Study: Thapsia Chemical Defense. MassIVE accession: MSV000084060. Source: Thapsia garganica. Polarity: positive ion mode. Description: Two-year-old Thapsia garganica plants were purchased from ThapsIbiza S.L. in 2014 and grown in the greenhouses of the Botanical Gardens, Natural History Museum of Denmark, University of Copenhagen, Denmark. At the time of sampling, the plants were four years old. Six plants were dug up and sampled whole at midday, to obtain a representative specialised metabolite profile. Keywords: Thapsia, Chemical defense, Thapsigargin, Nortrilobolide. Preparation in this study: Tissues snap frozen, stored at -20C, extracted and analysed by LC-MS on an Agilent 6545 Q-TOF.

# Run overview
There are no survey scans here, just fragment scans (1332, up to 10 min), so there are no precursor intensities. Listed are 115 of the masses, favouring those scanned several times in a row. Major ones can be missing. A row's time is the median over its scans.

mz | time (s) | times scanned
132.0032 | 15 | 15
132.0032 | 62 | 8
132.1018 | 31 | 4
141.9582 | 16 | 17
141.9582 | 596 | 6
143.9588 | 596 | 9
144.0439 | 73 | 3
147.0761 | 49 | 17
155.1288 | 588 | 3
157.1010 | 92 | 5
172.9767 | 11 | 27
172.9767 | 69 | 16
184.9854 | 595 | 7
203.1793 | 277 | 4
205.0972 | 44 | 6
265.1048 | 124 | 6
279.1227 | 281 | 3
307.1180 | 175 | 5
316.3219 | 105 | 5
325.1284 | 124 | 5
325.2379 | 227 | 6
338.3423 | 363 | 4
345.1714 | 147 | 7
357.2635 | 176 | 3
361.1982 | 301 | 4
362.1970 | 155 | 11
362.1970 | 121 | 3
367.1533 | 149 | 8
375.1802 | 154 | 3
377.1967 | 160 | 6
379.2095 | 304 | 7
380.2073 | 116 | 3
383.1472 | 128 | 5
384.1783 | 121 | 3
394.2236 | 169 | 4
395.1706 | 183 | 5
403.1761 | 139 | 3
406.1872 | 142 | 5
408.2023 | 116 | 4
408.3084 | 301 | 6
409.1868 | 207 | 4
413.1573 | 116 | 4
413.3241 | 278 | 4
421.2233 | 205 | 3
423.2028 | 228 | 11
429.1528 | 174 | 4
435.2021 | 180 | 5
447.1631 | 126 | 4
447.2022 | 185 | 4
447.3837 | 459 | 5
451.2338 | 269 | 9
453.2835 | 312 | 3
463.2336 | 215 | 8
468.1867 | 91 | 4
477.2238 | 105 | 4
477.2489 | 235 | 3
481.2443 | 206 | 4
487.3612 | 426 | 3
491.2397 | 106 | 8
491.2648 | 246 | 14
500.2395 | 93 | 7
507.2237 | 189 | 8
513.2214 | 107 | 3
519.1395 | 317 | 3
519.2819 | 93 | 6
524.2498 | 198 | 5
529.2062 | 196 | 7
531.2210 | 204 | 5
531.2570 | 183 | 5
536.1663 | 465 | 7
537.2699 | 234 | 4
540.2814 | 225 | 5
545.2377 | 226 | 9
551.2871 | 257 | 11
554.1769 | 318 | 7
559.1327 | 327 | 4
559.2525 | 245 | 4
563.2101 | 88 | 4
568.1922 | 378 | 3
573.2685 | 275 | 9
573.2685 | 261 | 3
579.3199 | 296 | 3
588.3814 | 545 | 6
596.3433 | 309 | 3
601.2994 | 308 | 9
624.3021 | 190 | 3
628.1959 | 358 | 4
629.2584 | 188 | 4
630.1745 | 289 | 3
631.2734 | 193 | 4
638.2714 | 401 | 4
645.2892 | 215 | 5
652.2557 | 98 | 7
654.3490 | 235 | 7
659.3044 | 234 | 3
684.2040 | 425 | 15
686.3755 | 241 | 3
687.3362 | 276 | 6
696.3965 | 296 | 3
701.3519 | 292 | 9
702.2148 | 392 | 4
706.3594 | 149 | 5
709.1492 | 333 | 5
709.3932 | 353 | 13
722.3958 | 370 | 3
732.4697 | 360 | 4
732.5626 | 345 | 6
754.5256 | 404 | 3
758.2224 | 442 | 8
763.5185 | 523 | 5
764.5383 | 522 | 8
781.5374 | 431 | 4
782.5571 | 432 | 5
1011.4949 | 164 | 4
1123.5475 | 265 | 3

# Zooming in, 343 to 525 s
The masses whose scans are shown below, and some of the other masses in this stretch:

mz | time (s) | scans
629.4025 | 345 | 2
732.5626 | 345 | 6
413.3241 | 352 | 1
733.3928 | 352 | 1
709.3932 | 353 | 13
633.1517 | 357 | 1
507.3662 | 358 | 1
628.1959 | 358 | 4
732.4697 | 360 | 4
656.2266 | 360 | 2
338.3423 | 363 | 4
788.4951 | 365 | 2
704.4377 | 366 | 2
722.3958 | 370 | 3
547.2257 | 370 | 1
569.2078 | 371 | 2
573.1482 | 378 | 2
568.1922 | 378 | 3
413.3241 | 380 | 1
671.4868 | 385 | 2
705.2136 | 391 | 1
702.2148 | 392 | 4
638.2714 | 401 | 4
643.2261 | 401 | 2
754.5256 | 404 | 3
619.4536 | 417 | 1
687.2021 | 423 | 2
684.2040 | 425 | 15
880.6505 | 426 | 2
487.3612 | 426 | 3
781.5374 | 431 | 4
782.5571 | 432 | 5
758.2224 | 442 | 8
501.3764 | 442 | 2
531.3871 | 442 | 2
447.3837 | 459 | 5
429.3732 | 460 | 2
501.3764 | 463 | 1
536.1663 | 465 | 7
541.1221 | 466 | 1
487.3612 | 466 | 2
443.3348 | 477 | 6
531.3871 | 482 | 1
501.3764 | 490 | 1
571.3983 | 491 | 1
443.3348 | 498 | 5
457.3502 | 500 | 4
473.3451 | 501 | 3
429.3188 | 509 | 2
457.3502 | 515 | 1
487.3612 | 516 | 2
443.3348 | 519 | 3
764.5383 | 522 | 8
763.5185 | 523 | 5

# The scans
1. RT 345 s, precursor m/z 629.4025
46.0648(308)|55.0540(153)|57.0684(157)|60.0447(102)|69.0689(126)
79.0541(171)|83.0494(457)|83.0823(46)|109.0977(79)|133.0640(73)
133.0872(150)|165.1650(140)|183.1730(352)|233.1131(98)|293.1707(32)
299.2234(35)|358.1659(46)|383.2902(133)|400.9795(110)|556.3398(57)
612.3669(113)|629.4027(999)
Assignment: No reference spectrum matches. No formula scored well. Low-mass fragments fit 83.0494 C5H7O+, 79.0541 C6H7+, 69.0689 C5H9+, 60.0447 C2H6NO+, 55.0540 C4H7+, 46.0648 C2H8N+.

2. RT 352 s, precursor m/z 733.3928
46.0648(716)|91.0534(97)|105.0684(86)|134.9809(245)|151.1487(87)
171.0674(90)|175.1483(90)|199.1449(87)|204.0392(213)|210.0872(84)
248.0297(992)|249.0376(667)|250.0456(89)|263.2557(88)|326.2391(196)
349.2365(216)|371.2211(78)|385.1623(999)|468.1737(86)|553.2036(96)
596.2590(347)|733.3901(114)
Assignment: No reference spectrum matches. No formula scored well. Low-mass fragments fit 91.0534 C7H7+, 46.0648 C2H8N+.

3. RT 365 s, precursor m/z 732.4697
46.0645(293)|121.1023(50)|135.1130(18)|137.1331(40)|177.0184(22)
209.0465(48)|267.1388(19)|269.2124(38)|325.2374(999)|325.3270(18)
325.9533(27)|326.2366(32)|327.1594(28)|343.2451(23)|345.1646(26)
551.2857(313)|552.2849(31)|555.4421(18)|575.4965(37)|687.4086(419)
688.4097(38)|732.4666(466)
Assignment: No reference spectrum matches. No formula scored well. Losses from the precursor: C2H7N to 687.4086. Low-mass fragments fit 46.0645 C2H8N+.

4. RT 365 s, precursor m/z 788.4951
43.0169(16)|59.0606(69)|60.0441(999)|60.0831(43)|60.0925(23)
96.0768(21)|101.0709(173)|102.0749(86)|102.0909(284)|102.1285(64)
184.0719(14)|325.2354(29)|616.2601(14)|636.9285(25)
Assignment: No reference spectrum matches. No formula scored well. Low-mass fragments fit 101.0709 C4H9N2O+, 60.0441 C2H6NO+, 59.0606 C2H7N2+.

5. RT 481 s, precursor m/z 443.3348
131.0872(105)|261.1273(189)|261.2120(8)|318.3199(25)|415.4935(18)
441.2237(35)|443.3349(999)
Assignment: Ion formula probably C23H48NaO6+. A better scan would help confirm this.

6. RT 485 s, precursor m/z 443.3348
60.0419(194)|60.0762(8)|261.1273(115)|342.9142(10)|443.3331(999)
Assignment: Ion formula probably C23H48NaO6+. A better scan would help confirm this.

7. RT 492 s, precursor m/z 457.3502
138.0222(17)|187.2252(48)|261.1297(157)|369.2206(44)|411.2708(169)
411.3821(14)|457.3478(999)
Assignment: Ion formula probably C24H50NaO6+. A better scan would help confirm this.

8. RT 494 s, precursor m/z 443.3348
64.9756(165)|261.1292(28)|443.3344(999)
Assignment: Ion formula probably C23H48NaO6+. A better scan would help confirm this.

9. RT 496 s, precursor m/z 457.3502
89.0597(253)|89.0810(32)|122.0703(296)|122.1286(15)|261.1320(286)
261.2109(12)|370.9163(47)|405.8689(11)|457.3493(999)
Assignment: Ion formula probably C24H50NaO6+. A better scan would help confirm this. Confidence 0.70.
Ranked candidates for C24H50O6 [M+Na]+: 0.25 CCCCCCCCCCCCCCOCCOCCOCCOCCOCCO; 0.75 not listed

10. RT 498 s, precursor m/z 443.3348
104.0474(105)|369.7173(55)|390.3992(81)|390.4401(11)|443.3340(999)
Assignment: Ion formula probably C23H48NaO6+. A better scan would help confirm this.

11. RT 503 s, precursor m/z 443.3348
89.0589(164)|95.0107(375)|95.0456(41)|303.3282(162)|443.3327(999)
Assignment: Ion formula probably C23H48NaO6+. A better scan would help confirm this. Confidence 0.80.
Peak assignments: 443.3327 C23H48NaO6+ (precursor); 95.0456 C4H8NaO+
Ranked candidates for C23H48O6 [M+Na]+: 0.19 2-[2-[2-[2-(2-tridecoxyethoxy)ethoxy]ethoxy]ethoxy]ethanol, CCCCCCCCCCCCCOCCOCCOCCOCCOCCO; 0.81 not listed

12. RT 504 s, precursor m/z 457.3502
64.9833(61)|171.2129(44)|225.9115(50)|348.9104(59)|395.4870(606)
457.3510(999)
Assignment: Ion formula probably C24H50NaO6+. A better scan would help confirm this.

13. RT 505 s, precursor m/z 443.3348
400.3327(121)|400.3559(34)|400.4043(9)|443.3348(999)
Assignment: Ion formula probably C23H48NaO6+. A better scan would help confirm this.

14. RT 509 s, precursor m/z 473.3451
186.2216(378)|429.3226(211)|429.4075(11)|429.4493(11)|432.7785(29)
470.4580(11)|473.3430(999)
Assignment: Ion formula probably C24H50NaO7+. A better scan would help confirm this.

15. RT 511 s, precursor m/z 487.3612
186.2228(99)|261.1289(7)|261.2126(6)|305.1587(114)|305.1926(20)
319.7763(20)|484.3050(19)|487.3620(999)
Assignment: Ion formula probably C25H52NaO7+. A better scan would help confirm this.

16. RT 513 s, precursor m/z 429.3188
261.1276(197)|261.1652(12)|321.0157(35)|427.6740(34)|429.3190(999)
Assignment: Ion formula probably C22H46NaO6+. A better scan would help confirm this.

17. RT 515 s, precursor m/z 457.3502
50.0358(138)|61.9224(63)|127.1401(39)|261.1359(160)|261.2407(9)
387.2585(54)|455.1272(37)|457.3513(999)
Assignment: Ion formula probably C24H50NaO6+. A better scan would help confirm this.

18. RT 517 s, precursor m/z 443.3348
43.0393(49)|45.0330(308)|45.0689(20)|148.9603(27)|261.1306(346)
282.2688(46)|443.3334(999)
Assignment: Ion formula probably C23H48NaO6+. A better scan would help confirm this. Confidence 0.86.
Peak assignments: 443.3334 C23H48NaO6+ (precursor); 261.1306 C10H22NaO6+; 45.0689 C3H9+; 45.0330 C2H5O+
Ranked candidates for C23H48O6 [M+Na]+: 0.22 2-[2-[2-[2-(2-tridecoxyethoxy)ethoxy]ethoxy]ethoxy]ethanol, CCCCCCCCCCCCCOCCOCCOCCOCCOCCO; 0.04 CC(C)CCCCCCCCCCOCCOCCOCCOCCOCCO; 0.03 CCCCCCCCCC(CCC)OCCOCCOCCOCCOCCO; 0.71 not listed

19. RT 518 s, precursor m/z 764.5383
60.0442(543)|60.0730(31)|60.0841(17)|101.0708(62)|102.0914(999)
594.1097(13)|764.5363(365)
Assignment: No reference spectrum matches. No formula scored well. Low-mass fragments fit 102.0914 C5H12NO+, 101.0708 C4H9N2O+, 60.0442 C2H6NO+.

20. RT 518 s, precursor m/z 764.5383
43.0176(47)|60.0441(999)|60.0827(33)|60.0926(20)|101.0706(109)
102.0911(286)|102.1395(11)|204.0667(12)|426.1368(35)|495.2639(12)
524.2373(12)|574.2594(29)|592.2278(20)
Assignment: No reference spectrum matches. No formula scored well. Low-mass fragments fit 102.0911 C5H12NO+, 101.0706 C4H9N2O+, 60.0441 C2H6NO+.

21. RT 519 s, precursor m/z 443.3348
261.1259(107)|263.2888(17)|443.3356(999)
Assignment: Ion formula probably C23H48NaO6+. A better scan would help confirm this.

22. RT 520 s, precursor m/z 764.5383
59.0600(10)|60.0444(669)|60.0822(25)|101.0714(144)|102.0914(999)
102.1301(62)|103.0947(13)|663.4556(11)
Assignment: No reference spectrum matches. No formula scored well. Low-mass fragments fit 102.0914 C5H12NO+, 101.0714 C4H9N2O+, 60.0444 C2H6NO+.

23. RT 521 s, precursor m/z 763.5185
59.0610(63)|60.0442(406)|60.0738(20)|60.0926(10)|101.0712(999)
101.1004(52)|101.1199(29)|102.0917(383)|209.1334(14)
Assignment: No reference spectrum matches. No formula scored well. Low-mass fragments fit 102.0917 C5H12NO+, 101.0712 C4H9N2O+, 60.0442 C2H6NO+, 59.0610 C2H7N2+.

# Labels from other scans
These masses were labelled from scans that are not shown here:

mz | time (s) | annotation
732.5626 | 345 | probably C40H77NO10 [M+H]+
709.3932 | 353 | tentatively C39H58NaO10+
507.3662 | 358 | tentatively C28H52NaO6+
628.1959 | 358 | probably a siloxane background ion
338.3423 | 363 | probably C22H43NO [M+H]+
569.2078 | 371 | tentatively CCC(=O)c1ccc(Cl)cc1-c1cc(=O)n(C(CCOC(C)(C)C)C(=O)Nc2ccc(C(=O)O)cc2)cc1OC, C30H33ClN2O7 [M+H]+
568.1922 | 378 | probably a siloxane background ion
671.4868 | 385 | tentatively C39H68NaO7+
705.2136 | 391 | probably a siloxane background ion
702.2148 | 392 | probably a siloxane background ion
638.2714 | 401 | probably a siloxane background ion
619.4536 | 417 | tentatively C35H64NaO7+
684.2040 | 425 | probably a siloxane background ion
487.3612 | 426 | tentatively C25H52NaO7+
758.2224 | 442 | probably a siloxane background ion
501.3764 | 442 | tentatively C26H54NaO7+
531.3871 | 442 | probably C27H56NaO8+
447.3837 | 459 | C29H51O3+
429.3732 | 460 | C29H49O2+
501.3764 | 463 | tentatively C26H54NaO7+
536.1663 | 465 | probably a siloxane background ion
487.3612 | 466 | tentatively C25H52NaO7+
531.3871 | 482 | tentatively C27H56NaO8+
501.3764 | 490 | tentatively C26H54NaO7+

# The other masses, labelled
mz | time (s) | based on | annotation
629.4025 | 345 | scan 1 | unlabelled
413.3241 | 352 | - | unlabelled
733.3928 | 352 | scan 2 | unlabelled
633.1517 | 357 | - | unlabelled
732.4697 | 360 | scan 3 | unlabelled
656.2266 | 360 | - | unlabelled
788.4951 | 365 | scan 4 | unlabelled
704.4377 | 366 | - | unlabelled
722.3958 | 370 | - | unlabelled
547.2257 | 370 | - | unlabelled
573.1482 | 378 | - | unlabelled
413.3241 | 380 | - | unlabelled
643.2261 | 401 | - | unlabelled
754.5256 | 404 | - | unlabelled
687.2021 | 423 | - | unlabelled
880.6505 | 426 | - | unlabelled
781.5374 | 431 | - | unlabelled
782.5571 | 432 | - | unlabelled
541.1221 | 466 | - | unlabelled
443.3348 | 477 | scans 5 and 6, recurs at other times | tentatively C23H48NaO6+ (perhaps background, or a peak's tail)
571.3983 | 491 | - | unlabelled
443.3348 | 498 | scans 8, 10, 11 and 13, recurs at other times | tentatively C23H48NaO6+ (perhaps background, or a peak's tail)
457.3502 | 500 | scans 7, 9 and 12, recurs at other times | tentatively C24H50NaO6+ (perhaps background, or a peak's tail)
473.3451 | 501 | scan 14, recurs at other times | tentatively C24H50NaO7+ (perhaps background, or a peak's tail)
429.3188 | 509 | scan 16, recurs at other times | tentatively C22H46NaO6+ (perhaps background, or a peak's tail)
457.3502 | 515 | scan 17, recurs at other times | tentatively C24H50NaO6+ (perhaps background, or a peak's tail)
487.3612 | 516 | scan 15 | tentatively C25H52NaO7+
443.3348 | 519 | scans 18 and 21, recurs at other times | tentatively C23H48NaO6+ (perhaps background, or a peak's tail)
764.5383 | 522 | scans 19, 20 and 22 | unlabelled
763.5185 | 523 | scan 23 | unlabelled